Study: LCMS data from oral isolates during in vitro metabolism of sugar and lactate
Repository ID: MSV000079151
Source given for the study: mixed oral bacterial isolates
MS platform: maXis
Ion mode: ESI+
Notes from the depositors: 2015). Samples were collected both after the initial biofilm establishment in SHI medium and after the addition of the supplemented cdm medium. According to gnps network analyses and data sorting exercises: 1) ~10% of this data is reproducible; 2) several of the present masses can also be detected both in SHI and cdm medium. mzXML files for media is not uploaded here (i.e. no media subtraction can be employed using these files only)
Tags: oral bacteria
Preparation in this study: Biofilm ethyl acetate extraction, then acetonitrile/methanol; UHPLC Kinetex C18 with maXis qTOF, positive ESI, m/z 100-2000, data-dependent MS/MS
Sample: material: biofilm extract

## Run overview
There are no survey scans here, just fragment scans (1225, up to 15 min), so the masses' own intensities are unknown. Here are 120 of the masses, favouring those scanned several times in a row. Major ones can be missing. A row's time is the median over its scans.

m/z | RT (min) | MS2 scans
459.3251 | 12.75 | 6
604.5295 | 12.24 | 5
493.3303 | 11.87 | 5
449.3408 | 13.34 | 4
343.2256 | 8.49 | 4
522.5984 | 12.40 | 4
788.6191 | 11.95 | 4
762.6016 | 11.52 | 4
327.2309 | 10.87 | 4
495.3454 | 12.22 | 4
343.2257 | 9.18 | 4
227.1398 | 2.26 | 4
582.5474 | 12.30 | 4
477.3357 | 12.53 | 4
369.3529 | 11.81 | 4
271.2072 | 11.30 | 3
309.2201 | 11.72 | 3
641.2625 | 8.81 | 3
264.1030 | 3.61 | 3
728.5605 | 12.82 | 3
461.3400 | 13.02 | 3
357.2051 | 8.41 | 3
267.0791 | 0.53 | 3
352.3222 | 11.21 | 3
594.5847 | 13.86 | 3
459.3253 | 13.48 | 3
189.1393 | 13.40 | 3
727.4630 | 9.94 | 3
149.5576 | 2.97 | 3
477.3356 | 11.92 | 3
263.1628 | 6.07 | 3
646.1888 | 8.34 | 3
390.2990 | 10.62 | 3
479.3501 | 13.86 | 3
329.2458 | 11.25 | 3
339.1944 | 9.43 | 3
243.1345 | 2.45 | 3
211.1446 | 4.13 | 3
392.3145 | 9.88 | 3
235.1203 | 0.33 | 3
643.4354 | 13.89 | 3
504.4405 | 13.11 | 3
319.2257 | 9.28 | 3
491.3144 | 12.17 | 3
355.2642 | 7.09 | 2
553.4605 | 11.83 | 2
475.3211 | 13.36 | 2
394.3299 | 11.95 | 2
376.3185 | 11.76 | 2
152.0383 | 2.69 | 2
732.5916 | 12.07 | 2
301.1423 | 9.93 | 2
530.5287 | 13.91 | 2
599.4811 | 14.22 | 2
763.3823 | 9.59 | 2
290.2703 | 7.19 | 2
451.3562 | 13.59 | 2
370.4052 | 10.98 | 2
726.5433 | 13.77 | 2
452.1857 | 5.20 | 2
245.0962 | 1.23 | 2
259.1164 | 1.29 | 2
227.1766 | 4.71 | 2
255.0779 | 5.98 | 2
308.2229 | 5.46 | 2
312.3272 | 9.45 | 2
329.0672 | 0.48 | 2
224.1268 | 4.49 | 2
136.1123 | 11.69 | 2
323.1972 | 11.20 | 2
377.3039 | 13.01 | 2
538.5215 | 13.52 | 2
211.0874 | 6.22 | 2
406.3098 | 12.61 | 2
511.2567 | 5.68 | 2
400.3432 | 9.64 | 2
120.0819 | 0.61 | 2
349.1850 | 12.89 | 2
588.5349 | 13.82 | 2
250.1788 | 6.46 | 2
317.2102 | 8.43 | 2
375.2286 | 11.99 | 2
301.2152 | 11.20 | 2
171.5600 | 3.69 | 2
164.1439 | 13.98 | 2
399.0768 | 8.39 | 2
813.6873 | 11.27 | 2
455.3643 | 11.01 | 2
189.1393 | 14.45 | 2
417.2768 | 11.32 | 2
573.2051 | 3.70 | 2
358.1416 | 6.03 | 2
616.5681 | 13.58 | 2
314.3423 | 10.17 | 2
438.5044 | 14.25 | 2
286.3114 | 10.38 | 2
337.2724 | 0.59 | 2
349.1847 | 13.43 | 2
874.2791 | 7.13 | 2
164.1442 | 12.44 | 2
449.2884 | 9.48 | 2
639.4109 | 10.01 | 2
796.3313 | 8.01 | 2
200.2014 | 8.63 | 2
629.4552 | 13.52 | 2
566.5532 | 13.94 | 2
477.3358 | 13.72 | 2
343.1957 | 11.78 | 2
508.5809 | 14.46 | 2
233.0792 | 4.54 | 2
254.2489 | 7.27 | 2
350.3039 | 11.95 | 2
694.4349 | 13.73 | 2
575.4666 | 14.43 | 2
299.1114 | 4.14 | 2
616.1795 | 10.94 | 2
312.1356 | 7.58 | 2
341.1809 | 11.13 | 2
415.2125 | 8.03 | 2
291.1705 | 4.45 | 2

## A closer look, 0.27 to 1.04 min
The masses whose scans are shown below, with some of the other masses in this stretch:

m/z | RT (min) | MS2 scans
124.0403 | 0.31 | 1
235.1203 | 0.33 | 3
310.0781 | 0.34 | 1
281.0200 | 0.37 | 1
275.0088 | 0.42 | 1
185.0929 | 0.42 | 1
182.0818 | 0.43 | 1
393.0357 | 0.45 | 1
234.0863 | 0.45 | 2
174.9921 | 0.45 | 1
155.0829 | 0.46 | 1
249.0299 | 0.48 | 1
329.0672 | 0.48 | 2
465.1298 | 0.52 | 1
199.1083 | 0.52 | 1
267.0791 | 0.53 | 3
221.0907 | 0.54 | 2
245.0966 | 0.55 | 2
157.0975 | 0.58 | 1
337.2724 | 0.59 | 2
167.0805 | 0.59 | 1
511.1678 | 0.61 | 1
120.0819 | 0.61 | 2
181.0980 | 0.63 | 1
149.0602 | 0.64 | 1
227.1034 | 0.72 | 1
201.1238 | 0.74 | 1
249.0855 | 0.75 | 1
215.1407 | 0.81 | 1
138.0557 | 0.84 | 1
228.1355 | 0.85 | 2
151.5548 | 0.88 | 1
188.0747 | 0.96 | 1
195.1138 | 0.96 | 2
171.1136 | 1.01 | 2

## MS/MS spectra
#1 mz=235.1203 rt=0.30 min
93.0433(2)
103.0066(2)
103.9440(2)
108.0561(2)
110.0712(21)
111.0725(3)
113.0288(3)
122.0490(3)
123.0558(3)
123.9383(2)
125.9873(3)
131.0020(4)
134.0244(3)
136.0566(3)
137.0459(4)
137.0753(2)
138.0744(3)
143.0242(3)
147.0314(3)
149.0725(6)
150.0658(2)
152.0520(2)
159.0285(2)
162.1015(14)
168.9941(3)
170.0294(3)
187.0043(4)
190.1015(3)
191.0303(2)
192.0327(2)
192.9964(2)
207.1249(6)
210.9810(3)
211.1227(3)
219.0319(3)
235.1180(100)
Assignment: Tentatively Cyclo(his-pro), O=C1C(Cc2cnc[nH]2)N=C(O)C2CCCN12 (C11H14N4O2, [M+H]+). (p = 0.62).
Ranked candidates for C11H14N4O2 [M+H]+: Cyclo(his-pro), O=C1C(Cc2cnc[nH]2)N=C(O)C2CCCN12, p=0.62 | other, p=0.38
Peaks: 235.1180 = C11H15N4O2+ (precursor) | 207.1249 = C10H15N4O+ | 162.1015 = C9H12N3+ | 150.0658 = C7H8N3O+ | 149.0725 = C8H9N2O+ | 137.0459 = C5H5N4O+ | 134.0244 = C7H4NO2+ | 123.0558 = C6H7N2O+ | 110.0712 = C5H8N3+ | 108.0561 = C5H6N3+ | 93.0433 = C5H5N2+

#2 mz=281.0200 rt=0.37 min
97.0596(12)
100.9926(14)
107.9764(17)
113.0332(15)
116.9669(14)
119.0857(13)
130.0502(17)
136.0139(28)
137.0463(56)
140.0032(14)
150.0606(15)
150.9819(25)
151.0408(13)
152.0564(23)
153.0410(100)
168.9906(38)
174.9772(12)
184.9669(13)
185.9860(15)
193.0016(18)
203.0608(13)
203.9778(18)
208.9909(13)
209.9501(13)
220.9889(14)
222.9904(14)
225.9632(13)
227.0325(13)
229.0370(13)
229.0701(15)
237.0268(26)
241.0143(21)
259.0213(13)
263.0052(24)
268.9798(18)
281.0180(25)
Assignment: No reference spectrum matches. Formula: undetermined. Mass differences fit CO2 to 237.0268.

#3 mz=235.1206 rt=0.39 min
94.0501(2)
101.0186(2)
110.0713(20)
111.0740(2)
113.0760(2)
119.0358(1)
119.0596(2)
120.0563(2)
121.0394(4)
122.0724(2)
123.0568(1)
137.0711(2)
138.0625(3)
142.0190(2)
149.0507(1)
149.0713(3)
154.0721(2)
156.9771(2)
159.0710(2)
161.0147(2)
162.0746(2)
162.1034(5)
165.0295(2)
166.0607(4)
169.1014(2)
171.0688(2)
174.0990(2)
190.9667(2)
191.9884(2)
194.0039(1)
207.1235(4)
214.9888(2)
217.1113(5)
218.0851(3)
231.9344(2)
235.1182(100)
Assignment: Tentatively Cyclo(his-pro), O=C1C(Cc2cnc[nH]2)N=C(O)C2CCCN12 (C11H14N4O2, [M+H]+). (p = 0.56).
Ranked candidates for C11H14N4O2 [M+H]+: Cyclo(his-pro), O=C1C(Cc2cnc[nH]2)N=C(O)C2CCCN12, p=0.56 | other, p=0.44
Peaks: 235.1182 = C11H15N4O2+ (precursor) | 207.1235 = C10H15N4O+ | 166.0607 = C7H8N3O2+ | 149.0713 = C8H9N2O+ | 137.0711 = C7H9N2O+ | 123.0568 = C6H7N2O+ | 121.0394 = C6H5N2O+ | 120.0563 = C6H6N3+ | 119.0596 = C7H7N2+ | 119.0358 = C5H3N4+ | 110.0713 = C5H8N3+

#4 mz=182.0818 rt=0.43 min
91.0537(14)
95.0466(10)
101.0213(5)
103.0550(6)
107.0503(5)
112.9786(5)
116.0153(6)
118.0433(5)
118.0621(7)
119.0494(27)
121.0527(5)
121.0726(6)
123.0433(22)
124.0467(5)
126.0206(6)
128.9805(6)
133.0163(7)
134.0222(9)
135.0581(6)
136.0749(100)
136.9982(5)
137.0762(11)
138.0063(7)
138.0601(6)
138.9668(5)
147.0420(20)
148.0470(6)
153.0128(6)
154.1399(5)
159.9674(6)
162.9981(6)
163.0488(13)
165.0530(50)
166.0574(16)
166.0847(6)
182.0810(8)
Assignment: Ion formula C9H12NO3+; adduct and structure open. (p = 1.00). Likely class: Carboxylic acids and derivatives.
Ranked candidates for C9H11NO3 [M+H]+: Tyrosine, NC(Cc1ccc(O)cc1)C(=O)O, p=0.24 | o-Tyrosine, NC(Cc1ccccc1O)C(=O)O, p=0.10 | 3-Hydroxyphenylalanine, NC(Cc1cccc(O)c1)C(=O)O, p=0.04 | other, p=0.62
Peaks: 182.0810 = C9H12NO3+ (precursor) | 165.0530 = C9H9O3+ | 147.0420 = C9H7O2+ | 136.0749 = C8H10NO+ | 134.0222 = C7H4NO2+ | 123.0433 = C7H7O2+ | 119.0494 = C8H7O+ | 107.0503 = C7H7O+ | 103.0550 = C8H7+ | 101.0213 = C4H5O3+ | 91.0537 = C7H7+

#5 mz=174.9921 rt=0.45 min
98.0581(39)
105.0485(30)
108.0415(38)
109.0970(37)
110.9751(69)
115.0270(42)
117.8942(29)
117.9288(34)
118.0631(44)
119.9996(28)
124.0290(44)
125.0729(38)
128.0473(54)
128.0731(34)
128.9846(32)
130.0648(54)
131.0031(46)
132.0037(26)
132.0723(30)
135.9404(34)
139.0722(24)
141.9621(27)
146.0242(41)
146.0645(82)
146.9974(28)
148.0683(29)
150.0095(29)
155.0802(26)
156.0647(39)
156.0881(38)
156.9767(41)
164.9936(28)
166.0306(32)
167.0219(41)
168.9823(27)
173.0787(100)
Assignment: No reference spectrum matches. Formula: undetermined. Mass differences fit CO to 146.9974, CH2O2 to 128.9846, CH2O2 + H2O to 110.9751.

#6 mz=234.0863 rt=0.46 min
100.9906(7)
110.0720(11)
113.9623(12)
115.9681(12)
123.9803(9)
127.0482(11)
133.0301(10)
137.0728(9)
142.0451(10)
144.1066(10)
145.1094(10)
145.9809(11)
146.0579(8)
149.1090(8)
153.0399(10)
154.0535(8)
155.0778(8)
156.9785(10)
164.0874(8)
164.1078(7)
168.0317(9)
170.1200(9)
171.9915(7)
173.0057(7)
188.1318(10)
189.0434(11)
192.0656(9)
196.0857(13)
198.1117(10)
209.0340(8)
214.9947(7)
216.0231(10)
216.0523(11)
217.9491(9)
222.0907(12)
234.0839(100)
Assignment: Best ion formula, uncertain: C9H13N3NaO3+. This ion alone may not settle the call.

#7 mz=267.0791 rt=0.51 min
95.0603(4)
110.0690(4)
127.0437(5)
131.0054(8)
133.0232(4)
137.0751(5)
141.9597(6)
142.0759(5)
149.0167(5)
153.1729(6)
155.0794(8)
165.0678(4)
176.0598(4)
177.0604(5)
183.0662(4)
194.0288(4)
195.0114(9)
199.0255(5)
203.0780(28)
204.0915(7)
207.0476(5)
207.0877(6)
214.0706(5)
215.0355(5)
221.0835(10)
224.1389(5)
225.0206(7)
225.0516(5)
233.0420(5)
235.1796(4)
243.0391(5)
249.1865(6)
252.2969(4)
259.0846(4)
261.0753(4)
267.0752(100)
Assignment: Best ion formula, uncertain: C10H16N2NaO3S+. This scan alone may not settle the call. (p = 0.63).
Ranked candidates for C10H16N2O3S [M+Na]+: Cyclo(L-Pro-OMet), C[S+]([O-])CCC1NC(=O)C2CCCN2C1=O, p=0.22 | other, p=0.78
Peaks: 267.0752 = C10H16N2NaO3S+ (precursor) | 203.0780 = C9H12N2NaO2+ | 194.0288 = C9H8NO2S+ | 165.0678 = C5H13N2O2S+ | 149.0167 = C7H5N2S+ | 141.9597 = C4NO3S+ | 137.0751 = C4H13N2OS+ | 95.0603 = C5H7N2+

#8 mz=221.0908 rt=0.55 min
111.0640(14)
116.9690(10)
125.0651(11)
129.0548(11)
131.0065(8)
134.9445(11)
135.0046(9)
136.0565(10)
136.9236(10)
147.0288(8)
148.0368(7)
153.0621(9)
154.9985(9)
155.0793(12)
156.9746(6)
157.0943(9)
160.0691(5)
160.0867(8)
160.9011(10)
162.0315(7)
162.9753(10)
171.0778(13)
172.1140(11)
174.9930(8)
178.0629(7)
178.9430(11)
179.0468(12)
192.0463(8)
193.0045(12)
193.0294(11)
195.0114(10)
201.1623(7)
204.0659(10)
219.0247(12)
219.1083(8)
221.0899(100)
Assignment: Best ion formula, uncertain: C9H14N2NaO3+. This ion alone may not settle the call.

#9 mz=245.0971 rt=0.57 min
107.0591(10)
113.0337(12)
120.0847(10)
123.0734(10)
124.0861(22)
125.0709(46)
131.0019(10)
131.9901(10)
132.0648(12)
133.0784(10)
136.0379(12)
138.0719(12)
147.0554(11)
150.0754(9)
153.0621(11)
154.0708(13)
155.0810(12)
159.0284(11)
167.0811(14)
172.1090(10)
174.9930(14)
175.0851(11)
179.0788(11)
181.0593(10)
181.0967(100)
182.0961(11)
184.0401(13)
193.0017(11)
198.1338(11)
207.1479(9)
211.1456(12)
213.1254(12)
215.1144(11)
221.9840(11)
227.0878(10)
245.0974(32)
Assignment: Ion C10H17N2O3S+, likely [M+H]+ of C10H16N2O3S; structure open. This scan alone may not settle the call. (p = 0.75).
Ranked candidates for C10H16N2O3S [M+H]+: Cyclo(L-Pro-OMet), C[S+]([O-])CCC1NC(=O)C2CCCN2C1=O, p=0.15 | other, p=0.85
Peaks: 245.0974 = C10H17N2O3S+ (precursor) | 213.1254 = C10H17N2O3+ | 184.0401 = C8H10NO2S+ | 181.0967 = C9H13N2O2+ | 181.0593 = C8H9N2O3+ | 175.0851 = C10H11N2O+ | 167.0811 = C8H11N2O2+ | 155.0810 = C7H11N2O2+ | 147.0554 = C8H7N2O+ | 136.0379 = C7H6NO2+ | 133.0784 = C5H13N2S+ | 132.0648 = C5H10NO3+ | 125.0709 = C6H9N2O+ | 120.0847 = C5H14NS+ | 113.0337 = C4H5N2O2+ | 107.0591 = C6H7N2+

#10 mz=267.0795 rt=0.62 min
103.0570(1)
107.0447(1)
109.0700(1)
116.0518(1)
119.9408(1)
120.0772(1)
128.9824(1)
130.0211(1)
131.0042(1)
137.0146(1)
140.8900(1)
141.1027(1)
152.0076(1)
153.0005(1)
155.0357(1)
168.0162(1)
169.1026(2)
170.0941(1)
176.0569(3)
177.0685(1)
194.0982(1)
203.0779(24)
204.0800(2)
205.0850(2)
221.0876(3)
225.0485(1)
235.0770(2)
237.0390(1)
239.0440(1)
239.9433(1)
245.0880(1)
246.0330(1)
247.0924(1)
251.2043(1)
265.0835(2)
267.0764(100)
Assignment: Appears at about the same time as scan 9, and the two masses fit one molecule, C10H16N2O3S, as [M+H]+ there and [M+Na]+ here. The ion is then C10H16N2NaO3S+.
Ranked candidates for C10H16N2O3S [M+Na]+: Cyclo(L-Pro-OMet), C[S+]([O-])CCC1NC(=O)C2CCCN2C1=O, p=0.22 | other, p=0.78
Peaks: 267.0764 = C10H16N2NaO3S+ (precursor) | 221.0876 = C9H14N2NaO3+ | 203.0779 = C9H12N2NaO2+ | 141.1027 = C7H13N2O+

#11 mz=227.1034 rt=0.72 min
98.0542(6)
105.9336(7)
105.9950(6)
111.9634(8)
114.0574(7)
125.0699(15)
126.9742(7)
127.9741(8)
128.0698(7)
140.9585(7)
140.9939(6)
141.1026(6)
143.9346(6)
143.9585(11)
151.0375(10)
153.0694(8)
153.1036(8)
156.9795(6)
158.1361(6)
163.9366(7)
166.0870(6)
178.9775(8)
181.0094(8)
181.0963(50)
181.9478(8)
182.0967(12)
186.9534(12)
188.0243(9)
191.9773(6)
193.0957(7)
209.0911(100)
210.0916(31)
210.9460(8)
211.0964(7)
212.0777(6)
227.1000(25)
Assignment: Ion formula C10H15N2O4+; adduct and structure open. (p = 0.91).
Peaks: 227.1000 = C10H15N2O4+ (precursor) | 209.0911 = C10H13N2O3+ | 181.0963 = C9H13N2O2+ | 166.0870 = C9H12NO2+ | 153.1036 = C8H13N2O+ | 151.0375 = C8H7O3+ | 141.1026 = C7H13N2O+ | 140.9939 = C4HN2O4+ | 128.0698 = C6H10NO2+ | 125.0699 = C6H9N2O+

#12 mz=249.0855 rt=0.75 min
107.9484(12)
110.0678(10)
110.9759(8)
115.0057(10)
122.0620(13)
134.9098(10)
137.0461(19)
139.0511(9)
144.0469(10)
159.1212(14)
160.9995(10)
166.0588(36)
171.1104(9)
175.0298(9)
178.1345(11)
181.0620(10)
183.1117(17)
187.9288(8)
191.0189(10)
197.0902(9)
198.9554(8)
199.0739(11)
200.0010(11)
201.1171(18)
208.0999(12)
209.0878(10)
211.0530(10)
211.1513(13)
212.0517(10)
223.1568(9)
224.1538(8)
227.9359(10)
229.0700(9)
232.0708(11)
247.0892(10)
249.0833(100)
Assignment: Best ion formula, uncertain: C10H14N2NaO4+. This ion alone may not settle the call.

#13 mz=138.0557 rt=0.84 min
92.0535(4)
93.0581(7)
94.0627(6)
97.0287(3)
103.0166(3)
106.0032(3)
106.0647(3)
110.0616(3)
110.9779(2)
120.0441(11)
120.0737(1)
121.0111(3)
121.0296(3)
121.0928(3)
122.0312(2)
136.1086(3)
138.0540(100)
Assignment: Ion formula C7H8NO2+; adduct and structure open. (p = 0.99). Likely class: Pyridines and derivatives.
Peaks: 138.0540 = C7H8NO2+ (precursor) | 121.0296 = C7H5O2+ | 120.0441 = C7H6NO+ | 110.0616 = C6H8NO+ | 97.0287 = C5H5O2+

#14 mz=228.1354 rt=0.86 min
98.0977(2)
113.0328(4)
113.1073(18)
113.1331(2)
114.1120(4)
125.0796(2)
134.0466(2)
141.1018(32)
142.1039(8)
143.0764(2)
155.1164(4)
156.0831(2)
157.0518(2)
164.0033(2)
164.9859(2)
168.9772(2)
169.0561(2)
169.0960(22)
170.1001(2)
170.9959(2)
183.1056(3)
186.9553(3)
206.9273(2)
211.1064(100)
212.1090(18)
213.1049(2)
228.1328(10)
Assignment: Ion C10H18N3O3+, likely [M+H]+ of C10H17N3O3; structure open. (p = 0.83). Likely class: Carboxylic acids and derivatives.
Ranked candidates for C10H17N3O3 [M+H]+: Cordycedipeptide A, CCC(C)C1NC(=O)C(CC(N)=O)NC1=O, p=0.39 | CC(C)CC1NC(=O)C(CC(N)=O)NC1=O, p=0.20 | other, p=0.41
Peaks: 228.1328 = C10H18N3O3+ (precursor) | 211.1064 = C10H15N2O3+ | 169.0960 = C8H13N2O2+ | 155.1164 = C8H15N2O+ | 141.1018 = C7H13N2O+ | 113.1073 = C6H13N2+

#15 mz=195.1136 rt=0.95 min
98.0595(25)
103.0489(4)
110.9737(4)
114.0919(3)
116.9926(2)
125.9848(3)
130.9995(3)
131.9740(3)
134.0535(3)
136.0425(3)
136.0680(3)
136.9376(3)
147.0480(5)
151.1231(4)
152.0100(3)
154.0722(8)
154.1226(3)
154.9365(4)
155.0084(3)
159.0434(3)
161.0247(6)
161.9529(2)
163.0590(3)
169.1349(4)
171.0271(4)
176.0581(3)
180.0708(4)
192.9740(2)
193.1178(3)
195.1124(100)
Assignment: Best ion formula, uncertain: C10H15N2O2+. This scan alone may not settle the call.

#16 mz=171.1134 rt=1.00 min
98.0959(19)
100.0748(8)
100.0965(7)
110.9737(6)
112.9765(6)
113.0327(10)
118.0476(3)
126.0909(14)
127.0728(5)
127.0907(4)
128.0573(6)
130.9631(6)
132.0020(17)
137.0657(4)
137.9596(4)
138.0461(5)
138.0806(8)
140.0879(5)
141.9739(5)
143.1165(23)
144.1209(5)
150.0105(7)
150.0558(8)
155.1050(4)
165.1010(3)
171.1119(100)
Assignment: Ion C8H15N2O2+, likely [M+H]+ of C8H14N2O2; structure open.

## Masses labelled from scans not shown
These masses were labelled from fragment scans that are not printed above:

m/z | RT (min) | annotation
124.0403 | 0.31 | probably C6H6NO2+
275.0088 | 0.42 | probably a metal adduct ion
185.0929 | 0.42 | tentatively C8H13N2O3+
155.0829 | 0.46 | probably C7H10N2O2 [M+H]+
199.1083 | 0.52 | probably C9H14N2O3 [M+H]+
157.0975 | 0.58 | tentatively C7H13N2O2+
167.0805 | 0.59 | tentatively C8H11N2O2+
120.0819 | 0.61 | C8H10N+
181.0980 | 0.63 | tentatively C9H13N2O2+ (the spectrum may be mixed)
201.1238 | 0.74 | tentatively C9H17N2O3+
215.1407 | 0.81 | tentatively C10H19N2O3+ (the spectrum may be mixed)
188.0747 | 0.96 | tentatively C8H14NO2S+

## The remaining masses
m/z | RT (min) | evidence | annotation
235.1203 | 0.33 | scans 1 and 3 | tentatively Cyclo(his-pro), C11H14N4O2 [M+H]+
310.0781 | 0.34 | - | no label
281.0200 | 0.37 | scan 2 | no label
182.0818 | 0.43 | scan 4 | C9H12NO3+
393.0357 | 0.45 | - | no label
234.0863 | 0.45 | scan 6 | tentatively C9H13N3NaO3+
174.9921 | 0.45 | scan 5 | no label
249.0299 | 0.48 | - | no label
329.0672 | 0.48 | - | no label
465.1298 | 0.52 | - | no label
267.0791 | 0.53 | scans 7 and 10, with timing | probably [M+Na]+ of the molecule that gives 245.0966 (C10H16N2O3S)
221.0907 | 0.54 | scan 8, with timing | probably [M+Na]+ of the molecule that gives 199.1083 (C9H14N2O3)
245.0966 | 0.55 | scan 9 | probably C10H16N2O3S [M+H]+
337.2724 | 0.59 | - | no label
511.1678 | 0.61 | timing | probably [2M+Na]+ of the molecule that gives 245.0966 (C10H16N2O3S)
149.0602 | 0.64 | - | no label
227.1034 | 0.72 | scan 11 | C10H15N2O4+
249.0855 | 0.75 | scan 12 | tentatively C10H14N2NaO4+
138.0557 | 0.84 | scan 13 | C7H8NO2+
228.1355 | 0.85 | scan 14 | probably C10H17N3O3 [M+H]+
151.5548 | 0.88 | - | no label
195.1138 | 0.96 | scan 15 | tentatively C10H15N2O2+
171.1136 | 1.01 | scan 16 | probably C8H14N2O2 [M+H]+

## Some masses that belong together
- At 0.52 min, 2 masses probably come from one molecule, C9H14N2O3: 199.1083 [M+H]+ and 221.0907 [M+Na]+.
- At 0.55 min, 3 masses probably come from one molecule, C10H16N2O3S: 245.0966 [M+H]+, 267.0791 [M+Na]+ and 511.1678 [2M+Na]+.